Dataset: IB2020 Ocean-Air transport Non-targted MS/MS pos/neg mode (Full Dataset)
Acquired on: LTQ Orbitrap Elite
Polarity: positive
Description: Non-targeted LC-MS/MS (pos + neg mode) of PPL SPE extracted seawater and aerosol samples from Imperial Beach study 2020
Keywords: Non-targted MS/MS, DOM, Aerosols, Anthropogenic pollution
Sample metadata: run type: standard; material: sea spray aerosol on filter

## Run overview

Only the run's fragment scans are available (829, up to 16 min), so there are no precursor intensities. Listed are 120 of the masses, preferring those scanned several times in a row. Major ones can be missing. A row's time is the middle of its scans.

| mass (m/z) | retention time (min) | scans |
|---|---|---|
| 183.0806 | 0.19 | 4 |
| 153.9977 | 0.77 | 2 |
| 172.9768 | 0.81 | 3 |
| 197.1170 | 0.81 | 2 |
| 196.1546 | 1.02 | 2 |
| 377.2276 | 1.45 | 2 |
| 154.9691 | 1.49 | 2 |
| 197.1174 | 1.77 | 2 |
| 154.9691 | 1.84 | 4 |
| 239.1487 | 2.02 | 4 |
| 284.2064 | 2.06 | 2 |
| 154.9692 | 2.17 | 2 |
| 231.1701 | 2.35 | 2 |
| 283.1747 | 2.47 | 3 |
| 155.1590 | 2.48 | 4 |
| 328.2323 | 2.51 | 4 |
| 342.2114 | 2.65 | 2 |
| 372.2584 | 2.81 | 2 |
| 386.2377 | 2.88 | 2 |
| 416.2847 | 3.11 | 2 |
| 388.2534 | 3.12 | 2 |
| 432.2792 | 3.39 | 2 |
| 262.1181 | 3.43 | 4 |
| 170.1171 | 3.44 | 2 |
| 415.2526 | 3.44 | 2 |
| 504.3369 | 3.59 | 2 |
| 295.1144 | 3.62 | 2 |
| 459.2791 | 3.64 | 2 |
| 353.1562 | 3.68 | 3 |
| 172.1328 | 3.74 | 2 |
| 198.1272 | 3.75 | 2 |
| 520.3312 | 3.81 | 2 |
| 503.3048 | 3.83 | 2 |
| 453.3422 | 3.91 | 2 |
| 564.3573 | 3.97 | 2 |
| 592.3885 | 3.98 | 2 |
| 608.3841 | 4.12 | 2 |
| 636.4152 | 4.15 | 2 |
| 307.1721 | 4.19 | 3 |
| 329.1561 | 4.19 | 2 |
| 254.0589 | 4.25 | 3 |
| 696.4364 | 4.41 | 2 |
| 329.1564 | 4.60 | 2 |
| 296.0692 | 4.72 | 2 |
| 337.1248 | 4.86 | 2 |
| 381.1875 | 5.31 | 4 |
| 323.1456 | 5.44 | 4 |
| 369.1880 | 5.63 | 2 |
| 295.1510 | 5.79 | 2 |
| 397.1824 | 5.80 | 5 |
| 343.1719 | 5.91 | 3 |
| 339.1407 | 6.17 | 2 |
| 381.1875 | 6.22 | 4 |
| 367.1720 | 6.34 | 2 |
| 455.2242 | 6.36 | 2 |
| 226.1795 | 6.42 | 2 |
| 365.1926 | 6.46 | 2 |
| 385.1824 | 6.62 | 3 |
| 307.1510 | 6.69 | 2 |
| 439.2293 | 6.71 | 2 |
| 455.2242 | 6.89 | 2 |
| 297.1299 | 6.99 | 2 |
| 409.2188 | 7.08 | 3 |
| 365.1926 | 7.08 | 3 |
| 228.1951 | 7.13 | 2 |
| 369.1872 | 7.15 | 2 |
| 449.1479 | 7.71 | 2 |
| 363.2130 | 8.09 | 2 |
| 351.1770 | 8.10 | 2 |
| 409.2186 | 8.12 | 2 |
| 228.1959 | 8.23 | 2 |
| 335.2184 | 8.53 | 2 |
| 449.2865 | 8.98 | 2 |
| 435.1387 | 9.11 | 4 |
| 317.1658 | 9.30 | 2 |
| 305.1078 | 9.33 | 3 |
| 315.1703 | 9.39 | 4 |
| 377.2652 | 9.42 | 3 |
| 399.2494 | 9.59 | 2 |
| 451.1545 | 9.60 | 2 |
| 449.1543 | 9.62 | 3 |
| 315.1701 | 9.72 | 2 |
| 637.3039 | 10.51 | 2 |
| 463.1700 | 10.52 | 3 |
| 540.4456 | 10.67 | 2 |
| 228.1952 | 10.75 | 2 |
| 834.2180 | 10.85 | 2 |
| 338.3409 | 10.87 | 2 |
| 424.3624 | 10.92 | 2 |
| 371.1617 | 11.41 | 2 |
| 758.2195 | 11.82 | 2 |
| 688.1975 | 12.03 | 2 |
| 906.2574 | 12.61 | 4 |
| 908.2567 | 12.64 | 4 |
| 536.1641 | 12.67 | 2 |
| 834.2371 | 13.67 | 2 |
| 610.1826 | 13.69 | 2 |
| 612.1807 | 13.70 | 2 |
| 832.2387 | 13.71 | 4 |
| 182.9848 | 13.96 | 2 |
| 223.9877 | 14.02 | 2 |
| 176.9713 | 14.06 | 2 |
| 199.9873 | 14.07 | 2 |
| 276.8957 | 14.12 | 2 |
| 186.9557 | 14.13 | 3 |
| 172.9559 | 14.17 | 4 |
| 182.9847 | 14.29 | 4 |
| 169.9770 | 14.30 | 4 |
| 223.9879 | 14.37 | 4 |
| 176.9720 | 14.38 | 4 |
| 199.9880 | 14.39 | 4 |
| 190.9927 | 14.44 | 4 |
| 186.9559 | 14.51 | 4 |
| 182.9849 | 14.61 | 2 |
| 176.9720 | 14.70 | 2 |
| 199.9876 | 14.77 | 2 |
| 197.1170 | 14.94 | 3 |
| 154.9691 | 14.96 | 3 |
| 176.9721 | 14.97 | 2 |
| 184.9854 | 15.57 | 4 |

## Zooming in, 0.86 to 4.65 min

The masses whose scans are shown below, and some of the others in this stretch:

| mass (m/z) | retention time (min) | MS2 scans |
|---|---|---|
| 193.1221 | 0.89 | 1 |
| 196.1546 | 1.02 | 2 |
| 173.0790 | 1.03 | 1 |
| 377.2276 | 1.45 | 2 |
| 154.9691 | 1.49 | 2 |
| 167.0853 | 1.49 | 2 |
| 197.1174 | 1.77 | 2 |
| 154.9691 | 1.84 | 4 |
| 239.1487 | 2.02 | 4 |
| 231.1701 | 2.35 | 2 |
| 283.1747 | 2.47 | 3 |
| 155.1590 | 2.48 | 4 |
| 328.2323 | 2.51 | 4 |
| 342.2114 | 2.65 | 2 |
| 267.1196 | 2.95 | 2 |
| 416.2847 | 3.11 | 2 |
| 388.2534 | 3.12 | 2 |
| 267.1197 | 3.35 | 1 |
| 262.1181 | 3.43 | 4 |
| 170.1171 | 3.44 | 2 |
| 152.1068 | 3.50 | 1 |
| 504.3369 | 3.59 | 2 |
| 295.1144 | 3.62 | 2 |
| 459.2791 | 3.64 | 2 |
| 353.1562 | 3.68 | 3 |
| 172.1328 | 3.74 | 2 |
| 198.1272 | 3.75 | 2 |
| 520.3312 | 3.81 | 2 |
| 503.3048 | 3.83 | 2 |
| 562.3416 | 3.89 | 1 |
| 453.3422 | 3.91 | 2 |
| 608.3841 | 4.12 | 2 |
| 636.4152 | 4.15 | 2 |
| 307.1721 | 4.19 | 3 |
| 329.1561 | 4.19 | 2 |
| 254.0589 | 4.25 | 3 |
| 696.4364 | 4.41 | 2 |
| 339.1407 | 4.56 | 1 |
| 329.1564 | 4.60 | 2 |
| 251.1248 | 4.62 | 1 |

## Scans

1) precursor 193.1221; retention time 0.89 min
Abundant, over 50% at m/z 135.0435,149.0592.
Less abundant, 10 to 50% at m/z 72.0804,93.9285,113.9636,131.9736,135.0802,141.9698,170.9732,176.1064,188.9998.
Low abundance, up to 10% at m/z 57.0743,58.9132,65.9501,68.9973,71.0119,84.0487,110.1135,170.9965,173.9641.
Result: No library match. No formula scored well. Low-mass fragments fit 135.0802 C9H11O+, 72.0804 C4H10N+.

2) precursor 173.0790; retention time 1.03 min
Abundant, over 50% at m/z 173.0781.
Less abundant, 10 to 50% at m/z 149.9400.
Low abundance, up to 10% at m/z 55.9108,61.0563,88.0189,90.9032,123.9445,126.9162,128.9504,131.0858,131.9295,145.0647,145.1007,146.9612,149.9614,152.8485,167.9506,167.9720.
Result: Reads as inorganic or metal-containing ion.

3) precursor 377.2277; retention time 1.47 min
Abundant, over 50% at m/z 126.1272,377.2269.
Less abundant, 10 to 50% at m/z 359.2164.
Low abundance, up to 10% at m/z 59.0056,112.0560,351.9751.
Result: Best ion formula, uncertain: C17H33N2O7+. A better scan would help confirm this.
Fragment ions:
  377.2269 = C17H33N2O7+ precursor
  359.2164 = C17H31N2O6+ loss of H2O
  126.1272 = C8H16N+
Structure candidates for C17H32N2O7 [M+H]+, most likely first:
  CCCC1CC(C(=O)NC(C(C)O)C2OC(O)C(O)C(O)C2O)N(C)C1: 0.31
  none of these: 0.69

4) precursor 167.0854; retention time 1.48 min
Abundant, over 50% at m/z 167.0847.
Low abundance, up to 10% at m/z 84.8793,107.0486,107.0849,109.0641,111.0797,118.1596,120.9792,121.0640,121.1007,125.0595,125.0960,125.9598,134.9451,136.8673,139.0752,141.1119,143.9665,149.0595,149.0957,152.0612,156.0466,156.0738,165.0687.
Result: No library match. No formula scored well.

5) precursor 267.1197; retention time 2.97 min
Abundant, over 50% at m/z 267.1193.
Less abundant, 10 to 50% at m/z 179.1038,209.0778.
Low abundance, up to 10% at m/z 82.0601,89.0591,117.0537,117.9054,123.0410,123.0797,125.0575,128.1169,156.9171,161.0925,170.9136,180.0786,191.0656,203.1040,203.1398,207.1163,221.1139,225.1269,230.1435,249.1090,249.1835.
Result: C12H20NaO5+; most likely C12H20O5 as [M+Na]+. No structure assigned.
Fragment ions:
  267.1193 = C12H20NaO5+ precursor
  249.1090 = C12H18NaO4+ loss of H2O
  221.1139 = C11H18NaO3+ loss of CH2O2
  209.0778 = C9H14NaO4+ loss of C3H6O
  203.1040 = C11H16NaO2+ loss of CH2O2 + H2O
  179.1038 = C9H16NaO2+ loss of C3H4O3
  161.0925 = C9H14NaO+ loss of C3H6O4
  125.0575 = C5H10NaO2+ loss of C7H10O3
  123.0410 = C5H8NaO2+ loss of C7H12O3
  117.0537 = C5H9O3+ loss of C7H11NaO2
  89.0591 = C4H9O2+ loss of C8H11NaO3

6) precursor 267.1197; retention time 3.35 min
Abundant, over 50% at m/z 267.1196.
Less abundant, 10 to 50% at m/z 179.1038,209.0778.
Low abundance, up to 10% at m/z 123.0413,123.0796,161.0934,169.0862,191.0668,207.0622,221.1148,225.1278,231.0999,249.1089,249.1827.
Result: C12H20NaO5+; most likely C12H20O5 as [M+Na]+. No structure assigned.
Fragment ions:
  267.1196 = C12H20NaO5+ precursor
  249.1089 = C12H18NaO4+ loss of H2O
  221.1148 = C11H18NaO3+ loss of CH2O2
  209.0778 = C9H14NaO4+ loss of C3H6O
  207.0622 = C9H12NaO4+ loss of C3H8O
  191.0668 = C9H12NaO3+ loss of C3H8O2
  179.1038 = C9H16NaO2+ loss of C3H4O3
  161.0934 = C9H14NaO+ loss of C3H6O4
  123.0413 = C5H8NaO2+ loss of C7H12O3

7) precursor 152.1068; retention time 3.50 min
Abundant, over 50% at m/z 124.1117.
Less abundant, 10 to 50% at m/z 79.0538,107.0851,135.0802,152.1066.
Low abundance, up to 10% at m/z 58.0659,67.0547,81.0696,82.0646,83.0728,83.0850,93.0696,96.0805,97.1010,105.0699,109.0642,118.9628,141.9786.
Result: Composition C9H14NO+; not identified further.
Fragment ions:
  152.1066 = C9H14NO+ precursor
  135.0802 = C9H11O+ loss of NH3
  124.1117 = C8H14N+ loss of CO
  107.0851 = C8H11+ loss of CH3NO
  93.0696 = C7H9+ loss of C2H5NO
  82.0646 = C5H8N+ loss of C4H6O
  81.0696 = C6H9+ loss of C3H5NO
  79.0538 = C6H7+ loss of C3H7NO
  67.0547 = C5H7+ loss of C4H7NO

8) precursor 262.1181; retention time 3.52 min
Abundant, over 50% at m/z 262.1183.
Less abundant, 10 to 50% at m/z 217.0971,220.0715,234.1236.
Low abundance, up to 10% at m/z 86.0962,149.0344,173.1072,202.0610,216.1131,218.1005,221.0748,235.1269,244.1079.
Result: Likely Imazapyr, CC(C)C1(C)NC(c2ncccc2C(=O)O)=NC1=O (C13H15N3O3, [M+H]+). Class: Carboxylic acids and derivatives.
Fragment ions:
  262.1183 = C13H16N3O3+ precursor
  244.1079 = C13H14N3O2+ loss of H2O
  234.1236 = C12H16N3O2+ loss of CO
  220.0715 = C10H10N3O3+ loss of C3H6
  217.0971 = C12H13N2O2+ loss of CH3NO
  216.1131 = C12H14N3O+ loss of CH2O2
  202.0610 = C10H8N3O2+ loss of C3H8O
  173.1072 = C11H13N2+ loss of C2H3NO3
  86.0962 = C5H12N+ loss of C8H4N2O3
Structure candidates for C13H15N3O3 [M+H]+, most likely first:
  Imazapyr, CC(C)C1(C)NC(c2ncccc2C(=O)O)=NC1=O: 0.84
  none of these: 0.16

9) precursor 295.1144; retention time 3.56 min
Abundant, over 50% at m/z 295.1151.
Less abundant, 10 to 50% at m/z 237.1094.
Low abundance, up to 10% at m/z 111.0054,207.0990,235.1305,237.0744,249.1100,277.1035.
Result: C13H20NaO6+; most likely C13H20O6 as [M+Na]+. No structure assigned.
Fragment ions:
  295.1151 = C13H20NaO6+ precursor
  277.1035 = C13H18NaO5+ loss of H2O
  237.1094 = C11H18NaO4+ loss of C2H2O2
  207.0990 = C10H16NaO3+ loss of C3H4O3

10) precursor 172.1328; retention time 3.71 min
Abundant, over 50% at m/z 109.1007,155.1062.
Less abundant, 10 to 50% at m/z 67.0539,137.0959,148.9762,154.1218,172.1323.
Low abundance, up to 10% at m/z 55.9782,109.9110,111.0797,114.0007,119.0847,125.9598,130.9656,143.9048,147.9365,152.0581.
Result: Composition C9H18NO2+; not identified further. Class: Lactones.
Fragment ions:
  172.1323 = C9H18NO2+ precursor
  155.1062 = C9H15O2+ loss of NH3
  154.1218 = C9H16NO+ loss of H2O
  137.0959 = C9H13O+ loss of H2O + NH3
  119.0847 = C9H11+ loss of 2 H2O + NH3
  109.1007 = C8H13+ loss of CH5NO2
  67.0539 = C5H7+ loss of C4H11NO2

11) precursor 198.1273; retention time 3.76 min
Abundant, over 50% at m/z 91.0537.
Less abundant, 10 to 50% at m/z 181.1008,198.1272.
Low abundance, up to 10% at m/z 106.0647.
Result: Composition C14H16N+; not identified further. Class: Benzene and substituted derivatives.
Fragment ions:
  198.1272 = C14H16N+ precursor
  181.1008 = C14H13+ loss of NH3
  106.0647 = C7H8N+ loss of C7H8
  91.0537 = C7H7+ loss of C7H9N

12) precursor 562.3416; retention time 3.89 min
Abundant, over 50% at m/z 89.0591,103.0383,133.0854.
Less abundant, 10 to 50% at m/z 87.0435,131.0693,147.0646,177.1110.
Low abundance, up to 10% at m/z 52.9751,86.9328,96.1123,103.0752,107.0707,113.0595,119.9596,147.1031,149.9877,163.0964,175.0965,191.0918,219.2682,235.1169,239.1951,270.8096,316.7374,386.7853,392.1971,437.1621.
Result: C24H52NO13+; most likely C24H48O13 as [M+NH4]+. No structure assigned. Class: Carboxylic acids and derivatives.
Fragment ions:
  235.1169 = C10H19O6+
  177.1110 = C8H17O4+
  175.0965 = C8H15O4+
  163.0964 = C7H15O4+
  147.0646 = C6H11O4+
  133.0854 = C6H13O3+
  131.0693 = C6H11O3+
  107.0707 = C4H11O3+
  103.0383 = C4H7O3+
  89.0591 = C4H9O2+
  87.0435 = C4H7O2+
Structure candidates for C24H48O13 [M+NH4]+, most likely first:
  CCOC(=O)COCCOCCOCCOCCOCCOCCOCCOCCOCCOCCO (in silico): 0.19
  COC(=O)CCOCCOCCOCCOCCOCCOCCOCCOCCOCCOCCO: 0.03
  none of these: 0.78

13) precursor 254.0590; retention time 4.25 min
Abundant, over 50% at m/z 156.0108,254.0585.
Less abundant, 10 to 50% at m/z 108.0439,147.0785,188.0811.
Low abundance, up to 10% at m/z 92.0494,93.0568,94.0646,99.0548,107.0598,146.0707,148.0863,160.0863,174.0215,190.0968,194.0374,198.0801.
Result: C10H12N3O3S+; most likely C10H11N3O3S as [M+H]+. No structure assigned. Class: Benzene and substituted derivatives.
Fragment ions:
  254.0585 = C10H12N3O3S+ precursor
  190.0968 = C10H12N3O+ loss of O2S
  188.0811 = C10H10N3O+ loss of H2O2S
  160.0863 = C9H10N3+ loss of CH2O3S
  156.0108 = C6H6NO2S+ loss of C4H6N2O
  147.0785 = C8H9N3+•
  108.0439 = C6H6NO+ loss of C4H6N2O2S
  99.0548 = C4H7N2O+ loss of C6H5NO2S

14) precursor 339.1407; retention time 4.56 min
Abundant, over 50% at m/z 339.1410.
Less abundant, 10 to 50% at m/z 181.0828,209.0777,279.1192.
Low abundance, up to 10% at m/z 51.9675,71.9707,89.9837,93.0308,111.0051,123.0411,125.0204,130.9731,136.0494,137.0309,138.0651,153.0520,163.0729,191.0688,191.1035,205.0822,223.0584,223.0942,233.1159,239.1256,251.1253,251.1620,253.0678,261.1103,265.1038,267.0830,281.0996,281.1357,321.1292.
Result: C15H24NaO7+; most likely C15H24O7 as [M+Na]+. No structure assigned.
Fragment ions:
  339.1410 = C15H24NaO7+ precursor
  321.1292 = C15H22NaO6+ loss of H2O
  281.1357 = C13H22NaO5+ loss of C2H2O2
  279.1192 = C13H20NaO5+ loss of C2H4O2
  265.1038 = C12H18NaO5+ loss of C3H6O2
  261.1103 = C15H17O4+
  253.0678 = C10H14NaO6+ loss of C5H10O
  251.1253 = C12H20NaO4+ loss of C3H4O3
  233.1159 = C14H17O3+
  209.0777 = C9H14NaO4+ loss of C6H10O3
  205.0822 = C10H14NaO3+ loss of C5H10O4
  191.1035 = C10H16NaO2+ loss of C5H8O5
  181.0828 = C8H14NaO3+ loss of C7H10O4
  163.0729 = C8H12NaO2+ loss of C7H12O5
  153.0520 = C6H10NaO3+ loss of C9H14O4
  125.0204 = C4H6NaO3+
  123.0411 = C5H8NaO2+
  111.0051 = C3H4NaO3+
  93.0308 = C4H6NaO+

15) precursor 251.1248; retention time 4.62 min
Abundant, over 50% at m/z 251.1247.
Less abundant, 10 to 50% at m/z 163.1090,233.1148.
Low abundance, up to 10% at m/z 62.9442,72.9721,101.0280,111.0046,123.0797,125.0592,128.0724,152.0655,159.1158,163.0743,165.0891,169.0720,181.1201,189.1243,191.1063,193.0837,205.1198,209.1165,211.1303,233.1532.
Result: C12H20NaO4+; most likely C12H20O4 as [M+Na]+. No structure assigned.
Fragment ions:
  251.1247 = C12H20NaO4+ precursor
  233.1148 = C12H18NaO3+ loss of H2O
  209.1165 = C12H17O3+
  205.1198 = C11H18NaO2+ loss of CH2O2
  191.1063 = C12H15O2+
  189.1243 = C11H18NaO+ loss of CH2O3
  181.1201 = C9H18NaO2+ loss of C3H2O2
  163.1090 = C9H16NaO+ loss of C3H4O3
  163.0743 = C10H11O2+
  159.1158 = C12H15+
  125.0592 = C7H9O2+ loss of C5H11NaO2
  123.0797 = C8H11O+ loss of C4H9NaO3
  111.0046 = C3H4NaO3+ loss of C9H16O

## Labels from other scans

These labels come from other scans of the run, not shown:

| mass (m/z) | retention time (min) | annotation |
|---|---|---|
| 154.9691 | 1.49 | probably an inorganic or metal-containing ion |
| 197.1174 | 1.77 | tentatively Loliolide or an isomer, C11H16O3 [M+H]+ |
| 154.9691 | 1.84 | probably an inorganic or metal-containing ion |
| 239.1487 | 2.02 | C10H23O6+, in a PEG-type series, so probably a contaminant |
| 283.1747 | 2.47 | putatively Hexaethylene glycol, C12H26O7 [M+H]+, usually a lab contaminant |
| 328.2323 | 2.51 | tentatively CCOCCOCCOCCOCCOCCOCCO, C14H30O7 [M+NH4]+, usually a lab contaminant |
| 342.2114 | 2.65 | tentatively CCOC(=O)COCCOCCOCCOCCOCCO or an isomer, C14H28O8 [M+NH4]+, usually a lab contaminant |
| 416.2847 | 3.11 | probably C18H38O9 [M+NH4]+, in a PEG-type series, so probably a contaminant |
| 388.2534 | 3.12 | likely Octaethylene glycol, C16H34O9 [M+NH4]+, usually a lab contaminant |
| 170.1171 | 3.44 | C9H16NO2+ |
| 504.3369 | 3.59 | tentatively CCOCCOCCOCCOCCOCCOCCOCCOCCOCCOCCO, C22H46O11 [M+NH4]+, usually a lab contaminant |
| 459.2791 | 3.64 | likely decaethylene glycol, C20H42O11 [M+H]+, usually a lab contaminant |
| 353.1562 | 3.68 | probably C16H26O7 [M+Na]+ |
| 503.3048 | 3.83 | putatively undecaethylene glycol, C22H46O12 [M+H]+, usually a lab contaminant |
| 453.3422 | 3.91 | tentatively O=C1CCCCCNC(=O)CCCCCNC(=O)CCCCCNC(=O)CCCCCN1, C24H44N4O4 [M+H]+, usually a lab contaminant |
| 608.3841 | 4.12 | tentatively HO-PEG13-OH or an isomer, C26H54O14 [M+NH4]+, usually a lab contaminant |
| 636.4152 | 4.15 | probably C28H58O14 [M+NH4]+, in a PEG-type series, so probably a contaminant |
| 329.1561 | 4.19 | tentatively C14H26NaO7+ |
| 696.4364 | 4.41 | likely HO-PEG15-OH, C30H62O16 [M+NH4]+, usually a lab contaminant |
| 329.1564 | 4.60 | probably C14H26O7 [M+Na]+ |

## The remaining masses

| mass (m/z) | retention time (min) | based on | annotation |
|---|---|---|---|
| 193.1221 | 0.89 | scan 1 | unlabelled |
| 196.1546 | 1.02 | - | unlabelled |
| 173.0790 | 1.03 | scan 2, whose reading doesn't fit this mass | unlabelled |
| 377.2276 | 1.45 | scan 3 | tentatively C17H33N2O7+ |
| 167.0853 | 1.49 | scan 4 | unlabelled |
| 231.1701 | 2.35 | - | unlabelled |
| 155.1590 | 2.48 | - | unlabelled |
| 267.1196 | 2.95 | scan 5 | probably C12H20O5 [M+Na]+ |
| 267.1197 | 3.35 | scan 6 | probably C12H20O5 [M+Na]+ |
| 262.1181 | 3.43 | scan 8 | likely Imazapyr, C13H15N3O3 [M+H]+ |
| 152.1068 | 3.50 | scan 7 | C9H14NO+ |
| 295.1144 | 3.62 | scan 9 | probably C13H20O6 [M+Na]+ |
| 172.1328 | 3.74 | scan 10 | C9H18NO2+ |
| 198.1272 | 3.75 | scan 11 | C14H16N+ |
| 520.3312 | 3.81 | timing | probably [M+NH4]+ of the molecule that gives 503.3048 (putatively undecaethylene glycol), usually a lab contaminant |
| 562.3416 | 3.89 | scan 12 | probably C24H48O13 [M+NH4]+ |
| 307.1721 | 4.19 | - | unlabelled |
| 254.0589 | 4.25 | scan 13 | probably C10H11N3O3S [M+H]+ |
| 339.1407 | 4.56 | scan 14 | probably C15H24O7 [M+Na]+ |
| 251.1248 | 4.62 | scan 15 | probably C12H20O4 [M+Na]+ |

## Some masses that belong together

- At 3.83 min, 2 masses probably come from one molecule, putatively undecaethylene glycol (C22H46O12), usually a lab contaminant: 503.3048 [M+H]+ and 520.3312 [M+NH4]+.